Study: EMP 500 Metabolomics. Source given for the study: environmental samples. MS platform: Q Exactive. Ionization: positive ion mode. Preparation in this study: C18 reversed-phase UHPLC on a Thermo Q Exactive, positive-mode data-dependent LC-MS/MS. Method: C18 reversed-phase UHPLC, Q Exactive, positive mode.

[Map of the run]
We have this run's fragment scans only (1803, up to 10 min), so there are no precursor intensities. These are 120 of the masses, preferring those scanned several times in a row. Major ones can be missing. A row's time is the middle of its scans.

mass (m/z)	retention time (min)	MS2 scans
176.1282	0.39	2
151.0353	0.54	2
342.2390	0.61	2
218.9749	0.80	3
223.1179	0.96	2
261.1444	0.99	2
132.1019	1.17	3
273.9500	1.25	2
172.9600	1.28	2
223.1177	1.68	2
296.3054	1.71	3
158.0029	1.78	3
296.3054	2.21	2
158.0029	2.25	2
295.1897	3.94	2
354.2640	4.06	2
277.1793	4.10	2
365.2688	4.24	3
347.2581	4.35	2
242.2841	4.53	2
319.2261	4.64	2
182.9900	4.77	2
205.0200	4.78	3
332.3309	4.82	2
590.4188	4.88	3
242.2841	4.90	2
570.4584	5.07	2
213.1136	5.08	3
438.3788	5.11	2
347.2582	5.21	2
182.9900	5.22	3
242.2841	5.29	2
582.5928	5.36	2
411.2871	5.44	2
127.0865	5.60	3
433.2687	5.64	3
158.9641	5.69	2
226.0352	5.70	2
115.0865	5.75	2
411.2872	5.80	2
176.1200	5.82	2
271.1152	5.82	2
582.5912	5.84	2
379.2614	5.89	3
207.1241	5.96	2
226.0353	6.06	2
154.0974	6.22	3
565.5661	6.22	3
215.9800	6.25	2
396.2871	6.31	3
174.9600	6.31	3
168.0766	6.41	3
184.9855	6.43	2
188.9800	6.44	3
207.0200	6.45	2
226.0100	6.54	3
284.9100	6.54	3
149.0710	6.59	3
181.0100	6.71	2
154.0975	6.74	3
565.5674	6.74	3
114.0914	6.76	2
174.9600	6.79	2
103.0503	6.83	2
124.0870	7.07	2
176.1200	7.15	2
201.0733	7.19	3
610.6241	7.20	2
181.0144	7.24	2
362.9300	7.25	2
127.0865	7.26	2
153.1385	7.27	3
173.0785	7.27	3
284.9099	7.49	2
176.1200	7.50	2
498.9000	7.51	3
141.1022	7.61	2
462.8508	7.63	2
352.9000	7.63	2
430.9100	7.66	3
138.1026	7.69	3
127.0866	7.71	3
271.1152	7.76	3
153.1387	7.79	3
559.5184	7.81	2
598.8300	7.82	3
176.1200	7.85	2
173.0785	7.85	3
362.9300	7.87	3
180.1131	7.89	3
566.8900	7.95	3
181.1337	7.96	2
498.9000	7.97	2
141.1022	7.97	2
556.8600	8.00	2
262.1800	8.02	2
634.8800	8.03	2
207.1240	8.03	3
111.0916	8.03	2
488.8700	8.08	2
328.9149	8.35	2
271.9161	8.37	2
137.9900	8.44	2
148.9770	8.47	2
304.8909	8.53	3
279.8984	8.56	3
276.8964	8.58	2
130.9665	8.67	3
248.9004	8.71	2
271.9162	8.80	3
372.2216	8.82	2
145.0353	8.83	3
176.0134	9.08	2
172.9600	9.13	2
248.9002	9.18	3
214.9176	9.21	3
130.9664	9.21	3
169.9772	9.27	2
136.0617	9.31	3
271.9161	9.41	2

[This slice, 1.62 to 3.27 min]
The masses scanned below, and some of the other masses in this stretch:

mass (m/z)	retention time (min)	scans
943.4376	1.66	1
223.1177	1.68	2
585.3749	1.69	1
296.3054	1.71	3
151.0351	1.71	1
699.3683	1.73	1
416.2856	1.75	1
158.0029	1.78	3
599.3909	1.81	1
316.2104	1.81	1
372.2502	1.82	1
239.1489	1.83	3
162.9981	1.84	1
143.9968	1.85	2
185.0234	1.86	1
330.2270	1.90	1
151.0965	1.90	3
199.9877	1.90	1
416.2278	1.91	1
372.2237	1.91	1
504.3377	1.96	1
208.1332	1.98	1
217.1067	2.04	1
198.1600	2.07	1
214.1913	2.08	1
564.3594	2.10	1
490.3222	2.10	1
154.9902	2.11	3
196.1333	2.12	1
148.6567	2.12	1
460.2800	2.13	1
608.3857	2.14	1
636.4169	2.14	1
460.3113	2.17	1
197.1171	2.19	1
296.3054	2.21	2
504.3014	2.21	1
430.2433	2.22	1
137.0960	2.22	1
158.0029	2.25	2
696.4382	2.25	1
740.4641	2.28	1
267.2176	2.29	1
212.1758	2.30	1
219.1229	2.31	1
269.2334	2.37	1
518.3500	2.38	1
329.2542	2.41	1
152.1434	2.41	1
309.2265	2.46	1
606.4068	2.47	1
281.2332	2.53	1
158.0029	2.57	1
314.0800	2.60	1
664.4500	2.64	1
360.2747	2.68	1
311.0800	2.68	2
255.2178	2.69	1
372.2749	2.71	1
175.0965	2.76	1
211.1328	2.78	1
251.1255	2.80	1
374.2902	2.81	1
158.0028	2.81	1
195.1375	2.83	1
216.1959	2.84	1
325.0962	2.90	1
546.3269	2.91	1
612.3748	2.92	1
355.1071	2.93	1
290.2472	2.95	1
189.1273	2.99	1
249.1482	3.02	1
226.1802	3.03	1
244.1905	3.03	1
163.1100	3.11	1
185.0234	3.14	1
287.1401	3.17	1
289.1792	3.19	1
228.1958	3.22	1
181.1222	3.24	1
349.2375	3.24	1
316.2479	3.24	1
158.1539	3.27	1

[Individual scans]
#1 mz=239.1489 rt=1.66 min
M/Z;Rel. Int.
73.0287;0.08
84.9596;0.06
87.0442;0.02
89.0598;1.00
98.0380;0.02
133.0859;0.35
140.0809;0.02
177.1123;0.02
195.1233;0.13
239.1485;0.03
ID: Likely pentaethylene glycol, OCCOCCOCCOCCOCCO (C10H22O6, [M+H]+). Confidence 0.87. Likely class: Organooxygen compounds.
Peak assignments: 73.0287: C3H5O2+; 89.0598: C4H9O2+ loss of C6H14O4; 133.0859: C6H13O3+ loss of C4H10O3; 195.1233: C8H19O5+ loss of C2H4O; 239.1485: precursor
Chance of each structure for C10H22O6 [M+H]+: pentaethylene glycol, OCCOCCOCCOCCOCCO (0.87); something else (0.13)

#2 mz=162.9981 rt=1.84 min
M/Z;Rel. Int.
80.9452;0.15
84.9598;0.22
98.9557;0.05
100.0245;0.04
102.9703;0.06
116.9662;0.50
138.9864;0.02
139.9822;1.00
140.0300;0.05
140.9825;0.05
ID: Reads as inorganic or metal-containing ion. This scan alone may not settle the call. Confidence 0.78.

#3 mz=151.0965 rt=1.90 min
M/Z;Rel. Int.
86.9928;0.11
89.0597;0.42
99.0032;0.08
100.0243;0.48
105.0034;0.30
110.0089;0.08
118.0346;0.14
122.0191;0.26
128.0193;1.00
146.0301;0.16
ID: Likely formula C6H14O4 ([M+H]+, ion C6H15O4+). Some main peaks are unassigned, so the spectrum may be mixed.

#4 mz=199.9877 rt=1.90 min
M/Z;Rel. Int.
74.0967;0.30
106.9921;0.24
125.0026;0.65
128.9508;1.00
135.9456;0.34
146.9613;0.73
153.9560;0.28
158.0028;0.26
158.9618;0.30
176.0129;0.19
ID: Probably not a sample metabolite as such: iron adduct ion, FeC5H8N2O3+. Confidence 0.95.

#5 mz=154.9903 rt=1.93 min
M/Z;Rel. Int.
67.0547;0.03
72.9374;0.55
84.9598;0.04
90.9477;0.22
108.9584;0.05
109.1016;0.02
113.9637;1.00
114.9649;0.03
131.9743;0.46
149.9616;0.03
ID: Reads as inorganic or metal-containing ion. Confidence 0.80.

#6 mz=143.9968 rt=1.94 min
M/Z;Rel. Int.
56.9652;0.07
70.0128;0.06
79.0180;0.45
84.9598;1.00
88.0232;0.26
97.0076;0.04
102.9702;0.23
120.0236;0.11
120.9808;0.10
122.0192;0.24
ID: Reads as inorganic or metal-containing ion. This scan alone may not settle the call. Confidence 0.78.

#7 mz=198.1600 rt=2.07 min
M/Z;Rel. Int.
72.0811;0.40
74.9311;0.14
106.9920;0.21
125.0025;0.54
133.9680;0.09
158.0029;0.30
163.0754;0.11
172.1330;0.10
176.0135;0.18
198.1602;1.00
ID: Low-mass fragments fit 72.0811 C4H10N+. No formula scored well. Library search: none.

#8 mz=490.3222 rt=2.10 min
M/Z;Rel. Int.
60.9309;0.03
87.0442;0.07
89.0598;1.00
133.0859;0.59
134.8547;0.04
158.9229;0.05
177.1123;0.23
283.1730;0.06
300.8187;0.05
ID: Likely formula C21H44O11 ([M+NH4]+, ion C21H48NO11+). Confidence 0.99.
Peak assignments: 87.0442: C4H7O2+; 89.0598: C4H9O2+; 133.0859: C6H13O3+; 177.1123: C8H17O4+

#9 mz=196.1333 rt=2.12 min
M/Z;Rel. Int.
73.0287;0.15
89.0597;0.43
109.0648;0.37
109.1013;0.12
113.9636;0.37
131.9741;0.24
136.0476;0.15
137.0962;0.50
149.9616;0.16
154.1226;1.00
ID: Ion formula C11H18NO2+; adduct and structure open. Confidence 0.99.
Peak assignments: 73.0287: C3H5O2+ loss of C8H13N; 109.0648: C7H9O+ loss of C4H9NO; 109.1013: C8H13+ loss of C3H5NO2; 137.0962: C9H13O+ loss of C2H5NO; 154.1226: C9H16NO+ loss of C2H2O

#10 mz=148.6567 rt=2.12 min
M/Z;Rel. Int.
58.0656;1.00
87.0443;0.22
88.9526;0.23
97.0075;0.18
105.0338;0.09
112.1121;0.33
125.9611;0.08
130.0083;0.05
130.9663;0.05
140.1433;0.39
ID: No formula scored well. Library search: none.

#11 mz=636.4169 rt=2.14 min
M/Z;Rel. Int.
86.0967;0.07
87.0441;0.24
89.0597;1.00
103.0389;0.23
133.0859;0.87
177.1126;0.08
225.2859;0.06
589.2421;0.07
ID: Likely formula C28H58O14 ([M+NH4]+, ion C28H62NO14+). Confidence 0.91.
Peak assignments: 87.0441: C4H7O2+; 89.0597: C4H9O2+; 103.0389: C4H7O3+; 133.0859: C6H13O3+; 177.1126: C8H17O4+
Chance of each structure for C28H58O14 [M+NH4]+: CCOCCOCCOCCOCCOCCOCCOCCOCCOCCOCCOCCOCCOCCO (0.19); OCCOCCOCCOCCOCCOCCOCCCCOCCOCCOCCOCCOCCOCCO (in silico) (0.13); something else (0.68)

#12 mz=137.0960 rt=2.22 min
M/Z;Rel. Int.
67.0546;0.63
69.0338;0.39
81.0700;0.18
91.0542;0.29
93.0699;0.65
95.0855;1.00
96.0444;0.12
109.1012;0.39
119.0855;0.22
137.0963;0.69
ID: Ion formula C9H13O+; adduct and structure open. Confidence 1.00.
Peak assignments: 67.0546: C5H7+ loss of C4H6O; 69.0338: C4H5O+ loss of C5H8; 81.0700: C6H9+ loss of C3H4O; 91.0542: C7H7+ loss of C2H6O; 93.0699: C7H9+ loss of C2H4O; 95.0855: C7H11+ loss of C2H2O; 109.1012: C8H13+ loss of CO; 119.0855: C9H11+ loss of H2O; 137.0963: precursor

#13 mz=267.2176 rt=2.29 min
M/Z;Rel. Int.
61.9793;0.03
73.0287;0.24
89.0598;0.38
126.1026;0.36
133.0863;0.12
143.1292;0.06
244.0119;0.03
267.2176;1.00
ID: No formula scored well. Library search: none.

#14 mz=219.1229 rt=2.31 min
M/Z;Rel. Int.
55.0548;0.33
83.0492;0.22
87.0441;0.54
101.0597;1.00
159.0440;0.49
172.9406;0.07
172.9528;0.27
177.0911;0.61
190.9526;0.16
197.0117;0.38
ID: Likely formula C10H18O5 ([M+H]+, ion C10H19O5+). This scan alone may not settle the call. Confidence 0.82.
Peak assignments: 55.0548: C4H7+ loss of C6H12O5; 83.0492: C5H7O+ loss of C5H12O4; 87.0441: C4H7O2+ loss of C6H12O3; 101.0597: C5H9O2+ loss of C5H10O3
Chance of each structure for C10H18O5 [M+H]+: 5-(5-hydroxypentanoyloxy)pentanoic acid, O=C(O)CCCCOC(=O)CCCCO (0.08); 3-(3-hydroxypentanoyloxy)pentanoic acid, CCC(O)CC(=O)OC(CC)CC(=O)O (0.04); 4-(4-hydroxypentanoyloxy)pentanoic acid, CC(O)CCC(=O)OC(C)CCC(=O)O (0.03); something else (0.85)

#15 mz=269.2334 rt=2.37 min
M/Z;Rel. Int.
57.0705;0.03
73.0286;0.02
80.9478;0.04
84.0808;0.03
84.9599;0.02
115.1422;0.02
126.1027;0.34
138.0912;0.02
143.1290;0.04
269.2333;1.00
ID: Ion formula probably C14H29N4O+. Confidence 0.56.
Peak assignments: 57.0705: C4H9+; 84.0808: C5H10N+ loss of C9H19N3O; 126.1027: C6H12N3+ loss of C8H17NO; 138.0912: C8H12NO+ loss of C6H17N3; 143.1290: C6H15N4+ loss of C8H14O; 269.2333: precursor

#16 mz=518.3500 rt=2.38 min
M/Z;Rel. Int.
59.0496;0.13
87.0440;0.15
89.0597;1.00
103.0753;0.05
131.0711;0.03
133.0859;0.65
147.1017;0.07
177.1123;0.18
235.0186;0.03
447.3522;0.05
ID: Likely formula C23H48O11 ([M+NH4]+, ion C23H52NO11+). Confidence 0.97.
Peak assignments: 59.0496: C3H7O+; 87.0440: C4H7O2+; 89.0597: C4H9O2+; 103.0753: C5H11O2+; 133.0859: C6H13O3+; 147.1017: C7H15O3+; 177.1123: C8H17O4+

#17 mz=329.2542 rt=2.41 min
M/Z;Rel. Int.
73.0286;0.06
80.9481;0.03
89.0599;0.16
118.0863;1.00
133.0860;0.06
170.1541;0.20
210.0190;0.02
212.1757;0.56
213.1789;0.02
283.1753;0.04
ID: Formula candidates: C16H33N4O3+, score 0.61. The first would be C16H32N4O3 as [M+H]+. If C16H33N4O3+: peaks explained: 212.1757 C11H22N3O+, 170.1541 C10H20NO+, 118.0863 C5H12NO2+, 73.0286 C3H5O2+. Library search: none.

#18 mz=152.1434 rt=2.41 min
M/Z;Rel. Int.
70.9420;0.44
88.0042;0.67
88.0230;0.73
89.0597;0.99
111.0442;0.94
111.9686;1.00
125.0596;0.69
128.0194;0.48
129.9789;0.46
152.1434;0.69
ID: Ion formula probably C10H18N+. Possibly formed in the source. Some main peaks are unassigned, so the spectrum may be mixed.

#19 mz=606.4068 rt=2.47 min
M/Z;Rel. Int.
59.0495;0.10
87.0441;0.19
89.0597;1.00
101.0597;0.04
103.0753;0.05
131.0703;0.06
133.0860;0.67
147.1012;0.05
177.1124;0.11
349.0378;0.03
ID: Likely formula C27H56O13 ([M+NH4]+, ion C27H60NO13+). Confidence 0.99.
Peak assignments: 59.0495: C3H7O+; 87.0441: C4H7O2+; 89.0597: C4H9O2+; 103.0753: C5H11O2+; 131.0703: C6H11O3+; 133.0860: C6H13O3+; 147.1012: C7H15O3+; 177.1124: C8H17O4+

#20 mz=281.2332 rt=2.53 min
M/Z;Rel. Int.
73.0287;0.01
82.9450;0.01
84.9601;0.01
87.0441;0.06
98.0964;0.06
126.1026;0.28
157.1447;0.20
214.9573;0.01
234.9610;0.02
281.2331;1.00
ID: Low-mass fragments fit 157.1447 C7H17N4+, 98.0964 C6H12N+. Formula candidates: C15H29N4O+, score 0.41. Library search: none.

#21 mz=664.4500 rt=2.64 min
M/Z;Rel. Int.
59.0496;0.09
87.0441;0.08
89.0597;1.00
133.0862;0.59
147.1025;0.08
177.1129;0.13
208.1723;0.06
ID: Likely formula C30H62O14 ([M+NH4]+, ion C30H66NO14+). Confidence 0.80. Likely class: Organooxygen compounds.
Peak assignments: 59.0496: C3H7O+; 87.0441: C4H7O2+; 89.0597: C4H9O2+; 133.0862: C6H13O3+; 147.1025: C7H15O3+; 177.1129: C8H17O4+
Chance of each structure for C30H62O14 [M+NH4]+: CCCCOCCOCCOCCOCCOCCOCCOCCOCCOCCOCCOCCOCCOCCO (in silico) (0.10); CC(C)COCCOCCOCCOCCOCCOCCOCCOCCOCCOCCOCCOCCOCCO (0.06); CC(C)(C)OCCOCCOCCOCCOCCOCCOCCOCCOCCOCCOCCOCCOCCO (in silico) (0.04); something else (0.80)

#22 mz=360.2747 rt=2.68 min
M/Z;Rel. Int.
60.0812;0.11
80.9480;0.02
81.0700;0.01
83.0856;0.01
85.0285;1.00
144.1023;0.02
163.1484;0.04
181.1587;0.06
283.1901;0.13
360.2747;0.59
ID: [M+H]+ of CAR 12:0;O, C19H37NO5 (rule-based lipid annotation). Only the carbons, unsaturation and extra oxygens of the chain are known.
Peak assignments: 60.0812: C3H10N+; 85.0285: C4H5O2+; 163.1484: C12H19+; 181.1587: C12H21O+ loss of C7H17NO4; 283.1901: C16H27O4+; 360.2747: precursor

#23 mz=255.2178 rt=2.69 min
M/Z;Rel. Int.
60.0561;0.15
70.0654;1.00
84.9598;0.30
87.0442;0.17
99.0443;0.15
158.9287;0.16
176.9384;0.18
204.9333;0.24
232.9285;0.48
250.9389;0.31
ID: Low-mass fragments fit 70.0654 C4H8N+. Possible markers: 70.0654 (proline immonium). No formula scored well. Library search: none.

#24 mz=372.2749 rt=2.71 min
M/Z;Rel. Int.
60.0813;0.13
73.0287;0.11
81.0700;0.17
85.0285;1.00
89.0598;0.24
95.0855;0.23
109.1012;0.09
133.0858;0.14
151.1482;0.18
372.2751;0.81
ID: Fragments are those of a acylcarnitine. Mass fits CAR 13:1;O, C20H37NO5, as [M+H]+. The places of the oxygens and of any double bond are not determined.
Peak assignments: 60.0813: C3H10N+; 73.0287: C3H5O2+; 81.0700: C6H9+; 85.0285: C4H5O2+; 95.0855: C7H11+; 109.1012: C8H13+; 151.1482: C11H19+; 372.2751: precursor

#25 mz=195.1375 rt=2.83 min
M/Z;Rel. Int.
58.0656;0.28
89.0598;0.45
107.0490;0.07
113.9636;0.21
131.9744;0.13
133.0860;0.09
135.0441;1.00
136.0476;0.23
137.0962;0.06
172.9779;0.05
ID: Ion formula C12H19O2+; adduct and structure open. This scan alone may not settle the call.

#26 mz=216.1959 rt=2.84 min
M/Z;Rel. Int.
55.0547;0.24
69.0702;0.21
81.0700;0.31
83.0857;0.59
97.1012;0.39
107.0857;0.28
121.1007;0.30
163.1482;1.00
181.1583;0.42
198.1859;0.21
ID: Ion formula C12H26NO2+; adduct and structure open. Confidence 1.00.
Peak assignments: 55.0547: C4H7+ loss of C8H19NO2; 69.0702: C5H9+ loss of C7H17NO2; 81.0700: C6H9+; 83.0857: C6H11+ loss of C6H15NO2; 97.1012: C7H13+ loss of C5H13NO2; 107.0857: C8H11+; 121.1007: C9H13+; 163.1482: C12H19+ loss of 2 H2O + NH3; 181.1583: C12H21O+ loss of H2O + NH3; 198.1859: C12H24NO+ loss of H2O

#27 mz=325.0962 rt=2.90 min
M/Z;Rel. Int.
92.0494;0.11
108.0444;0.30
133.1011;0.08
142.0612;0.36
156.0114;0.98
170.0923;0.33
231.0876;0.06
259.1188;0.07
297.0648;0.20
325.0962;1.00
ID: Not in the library, but it fragments like sulfacytine (CCn1ccc(NS(=O)(=O)c2ccc(N)cc2)nc1=O) offset by +30.0106 = +CH2O. Ion C13H17N4O4S+, neutral C13H16N4O4S. The scaffold is a hypothesis.
Peak assignments: 92.0494: C6H6N+; 108.0444: C6H6NO+; 142.0612: C5H8N3O2+ loss of C8H9NO2S; 156.0114: C6H6NO2S+ loss of C7H11N3O2; 170.0923: C7H12N3O2+ loss of C6H5NO2S; 325.0962: precursor

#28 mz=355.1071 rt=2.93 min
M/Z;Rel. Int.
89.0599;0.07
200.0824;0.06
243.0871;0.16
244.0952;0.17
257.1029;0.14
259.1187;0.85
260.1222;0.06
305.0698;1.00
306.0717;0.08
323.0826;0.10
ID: Likely formula C14H18N4O5S ([M+H]+, ion C14H19N4O5S+). Confidence 0.97.
Peak assignments: 89.0599: C4H9O2+; 200.0824: C11H10N3O+ loss of C3H9NO4S; 243.0871: C12H11N4O2+; 244.0952: C12H12N4O2+•; 257.1029: C13H13N4O2+; 259.1187: C13H15N4O2+ loss of CH4O3S; 305.0698: C13H13N4O3S+; 323.0826: C13H15N4O4S+ loss of CH4O

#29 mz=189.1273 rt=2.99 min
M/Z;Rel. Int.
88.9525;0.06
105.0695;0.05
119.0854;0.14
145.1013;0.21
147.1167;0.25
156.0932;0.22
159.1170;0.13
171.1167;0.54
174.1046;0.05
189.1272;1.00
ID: Ion formula C13H17O+; adduct and structure open. Confidence 1.00.
Peak assignments: 105.0695: C8H9+ loss of C5H8O; 119.0854: C9H11+ loss of C4H6O; 145.1013: C11H13+ loss of C2H4O; 147.1167: C11H15+ loss of C2H2O; 156.0932: C12H12+•; 159.1170: C12H15+ loss of CH2O; 171.1167: C13H15+ loss of H2O; 189.1272: precursor

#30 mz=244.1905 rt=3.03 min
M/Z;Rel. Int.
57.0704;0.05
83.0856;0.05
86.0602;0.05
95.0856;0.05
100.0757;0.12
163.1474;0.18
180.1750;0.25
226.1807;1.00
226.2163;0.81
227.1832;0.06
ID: Likely formula C13H25NO3 ([M+H]+, ion C13H26NO3+). Confidence 0.97.
Peak assignments: 57.0704: C4H9+ loss of C9H17NO3; 83.0856: C6H11+ loss of C7H15NO3; 86.0602: C4H8NO+ loss of C9H18O2; 95.0856: C7H11+ loss of C6H15NO3; 100.0757: C5H10NO+ loss of C8H16O2; 163.1474: C12H19+; 180.1750: C12H22N+ loss of CH2O2 + H2O; 226.1807: C13H24NO2+ loss of H2O
Chance of each structure for C13H25NO3 [M+H]+: 13-amino-13-oxotridecanoic acid, NC(=O)CCCCCCCCCCCC(=O)O (in silico) (0.09); N-Undecanoylglycine, CCCCCCCCCCC(=O)NCC(=O)O (0.05); something else (0.86)

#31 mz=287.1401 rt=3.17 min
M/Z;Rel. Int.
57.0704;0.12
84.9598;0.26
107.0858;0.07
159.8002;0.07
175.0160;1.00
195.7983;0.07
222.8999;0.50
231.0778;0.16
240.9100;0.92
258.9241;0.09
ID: Ion formula C14H24O4P+; adduct and structure open. This scan alone may not settle the call. Some main peaks are unassigned, so the spectrum may be mixed.

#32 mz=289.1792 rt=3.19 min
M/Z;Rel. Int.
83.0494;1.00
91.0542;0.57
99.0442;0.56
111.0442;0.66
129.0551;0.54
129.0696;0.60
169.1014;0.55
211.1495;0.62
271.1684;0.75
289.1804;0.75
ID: Ion formula C18H25O3+; adduct and structure open. Confidence 1.00.
Peak assignments: 83.0494: C5H7O+; 91.0542: C7H7+ loss of C11H18O3; 99.0442: C5H7O2+ loss of C13H18O; 111.0442: C6H7O2+ loss of C12H18O; 129.0551: C6H9O3+ loss of C12H16; 129.0696: C10H9+ loss of C8H16O3; 169.1014: C13H13+ loss of C5H12O3; 211.1495: C16H19+ loss of C2H6O3; 271.1684: C18H23O2+ loss of H2O; 289.1804: precursor

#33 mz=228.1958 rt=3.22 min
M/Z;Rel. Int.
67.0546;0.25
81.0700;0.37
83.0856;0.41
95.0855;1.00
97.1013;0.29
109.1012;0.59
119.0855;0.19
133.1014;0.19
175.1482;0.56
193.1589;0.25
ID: Ion formula C13H26NO2+; adduct and structure open. Confidence 1.00.
Peak assignments: 67.0546: C5H7+ loss of C8H19NO2; 81.0700: C6H9+ loss of C7H17NO2; 83.0856: C6H11+ loss of C7H15NO2; 95.0855: C7H11+ loss of C6H15NO2; 97.1013: C7H13+ loss of C6H13NO2; 109.1012: C8H13+ loss of C5H13NO2; 119.0855: C9H11+; 133.1014: C10H13+; 175.1482: C13H19+ loss of 2 H2O + NH3; 193.1589: C13H21O+ loss of H2O + NH3

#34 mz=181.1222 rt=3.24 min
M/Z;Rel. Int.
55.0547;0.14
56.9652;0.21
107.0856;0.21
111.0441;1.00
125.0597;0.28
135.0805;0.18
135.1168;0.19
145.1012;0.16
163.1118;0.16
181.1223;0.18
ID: Ion formula C11H17O2+; adduct and structure open. Confidence 1.00.
Peak assignments: 55.0547: C4H7+ loss of C7H10O2; 107.0856: C8H11+ loss of C3H6O2; 111.0441: C6H7O2+ loss of C5H10; 125.0597: C7H9O2+ loss of C4H8; 135.0805: C9H11O+ loss of C2H6O; 135.1168: C10H15+ loss of CH2O2; 145.1012: C11H13+ loss of 2 H2O; 163.1118: C11H15O+ loss of H2O; 181.1223: precursor

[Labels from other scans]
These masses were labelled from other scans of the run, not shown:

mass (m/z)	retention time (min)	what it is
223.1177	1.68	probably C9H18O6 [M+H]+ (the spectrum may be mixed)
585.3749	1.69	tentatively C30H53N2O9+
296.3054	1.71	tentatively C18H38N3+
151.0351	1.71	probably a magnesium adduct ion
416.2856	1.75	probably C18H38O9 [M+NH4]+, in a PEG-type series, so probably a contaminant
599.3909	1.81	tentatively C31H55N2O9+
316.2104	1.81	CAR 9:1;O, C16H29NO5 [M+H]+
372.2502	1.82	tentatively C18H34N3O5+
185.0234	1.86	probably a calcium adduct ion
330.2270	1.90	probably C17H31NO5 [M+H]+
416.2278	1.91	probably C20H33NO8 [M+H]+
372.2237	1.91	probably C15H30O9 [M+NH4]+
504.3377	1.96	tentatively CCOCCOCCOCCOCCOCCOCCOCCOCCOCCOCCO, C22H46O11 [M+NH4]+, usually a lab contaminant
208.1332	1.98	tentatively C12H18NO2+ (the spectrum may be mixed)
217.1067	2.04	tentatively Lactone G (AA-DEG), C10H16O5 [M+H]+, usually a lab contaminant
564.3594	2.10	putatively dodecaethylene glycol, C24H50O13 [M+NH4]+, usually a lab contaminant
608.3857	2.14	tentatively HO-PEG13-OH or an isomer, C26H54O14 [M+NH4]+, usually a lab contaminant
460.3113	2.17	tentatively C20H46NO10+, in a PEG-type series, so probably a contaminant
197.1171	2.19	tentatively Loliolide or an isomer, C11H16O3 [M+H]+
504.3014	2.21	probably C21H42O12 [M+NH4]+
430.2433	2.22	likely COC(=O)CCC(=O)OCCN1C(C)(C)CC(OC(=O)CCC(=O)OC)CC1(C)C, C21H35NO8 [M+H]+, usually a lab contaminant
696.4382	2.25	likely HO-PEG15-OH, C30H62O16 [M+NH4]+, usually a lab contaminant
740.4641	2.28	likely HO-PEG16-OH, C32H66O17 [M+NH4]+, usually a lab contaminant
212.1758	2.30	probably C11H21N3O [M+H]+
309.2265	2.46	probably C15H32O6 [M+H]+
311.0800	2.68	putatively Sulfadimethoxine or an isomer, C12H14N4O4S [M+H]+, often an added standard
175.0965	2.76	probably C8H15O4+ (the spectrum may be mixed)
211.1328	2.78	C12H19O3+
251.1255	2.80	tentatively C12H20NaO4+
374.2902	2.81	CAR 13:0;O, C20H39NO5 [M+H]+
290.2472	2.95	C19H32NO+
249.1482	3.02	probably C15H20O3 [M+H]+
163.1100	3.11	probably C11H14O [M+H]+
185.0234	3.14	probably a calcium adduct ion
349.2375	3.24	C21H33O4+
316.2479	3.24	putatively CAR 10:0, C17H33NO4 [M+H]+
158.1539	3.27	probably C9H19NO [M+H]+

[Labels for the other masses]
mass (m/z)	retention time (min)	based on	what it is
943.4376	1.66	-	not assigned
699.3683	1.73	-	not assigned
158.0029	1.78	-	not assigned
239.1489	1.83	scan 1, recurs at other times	likely pentaethylene glycol, C10H22O6 [M+H]+, usually a lab contaminant (perhaps background, or a peak's tail)
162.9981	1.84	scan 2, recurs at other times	probably an inorganic or metal-containing ion (perhaps background, or a peak's tail)
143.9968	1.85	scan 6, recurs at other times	probably an inorganic or metal-containing ion (perhaps background, or a peak's tail)
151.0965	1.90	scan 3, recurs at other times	probably C6H14O4 [M+H]+ (the spectrum may be mixed) (perhaps background, or a peak's tail)
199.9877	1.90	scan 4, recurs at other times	probably an iron adduct ion (perhaps background, or a peak's tail)
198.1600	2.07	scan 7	not assigned
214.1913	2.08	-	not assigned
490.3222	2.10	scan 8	probably C21H44O11 [M+NH4]+
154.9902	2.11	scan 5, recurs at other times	probably an inorganic or metal-containing ion (perhaps background, or a peak's tail)
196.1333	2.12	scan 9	C11H18NO2+
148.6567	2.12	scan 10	not assigned
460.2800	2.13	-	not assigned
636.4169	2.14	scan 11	probably C28H58O14 [M+NH4]+, in a PEG-type series, so probably a contaminant
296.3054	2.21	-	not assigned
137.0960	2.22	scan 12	C9H13O+
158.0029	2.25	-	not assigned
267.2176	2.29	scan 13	not assigned
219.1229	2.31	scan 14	probably C10H18O5 [M+H]+
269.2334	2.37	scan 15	tentatively C14H29N4O+
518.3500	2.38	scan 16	probably C23H48O11 [M+NH4]+
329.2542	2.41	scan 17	not assigned
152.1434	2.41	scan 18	tentatively C10H18N+ (the spectrum may be mixed)
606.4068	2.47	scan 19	probably C27H56O13 [M+NH4]+
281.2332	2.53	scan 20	not assigned
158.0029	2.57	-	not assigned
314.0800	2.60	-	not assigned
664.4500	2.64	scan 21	probably C30H62O14 [M+NH4]+
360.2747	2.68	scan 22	CAR 12:0;O, C19H37NO5 [M+H]+
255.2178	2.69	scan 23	not assigned
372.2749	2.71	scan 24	CAR 13:1;O, C20H37NO5 [M+H]+
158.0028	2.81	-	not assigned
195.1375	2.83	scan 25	probably C12H19O2+
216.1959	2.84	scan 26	C12H26NO2+
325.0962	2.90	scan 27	C13H17N4O4S+
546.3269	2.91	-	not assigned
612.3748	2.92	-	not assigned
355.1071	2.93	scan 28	probably C14H18N4O5S [M+H]+
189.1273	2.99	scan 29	C13H17O+
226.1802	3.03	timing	probably [M+H-H2O]+ of the molecule that gives 244.1905 (C13H25NO3)
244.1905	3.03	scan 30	probably C13H25NO3 [M+H]+
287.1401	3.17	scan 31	probably C14H24O4P+ (the spectrum may be mixed)
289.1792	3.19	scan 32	C18H25O3+
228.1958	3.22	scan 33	C13H26NO2+
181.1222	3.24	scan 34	C11H17O2+

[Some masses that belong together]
- At 3.03 min, 2 masses probably come from one molecule, C13H25NO3: 244.1905 [M+H]+ and 226.1802 [M+H-H2O]+.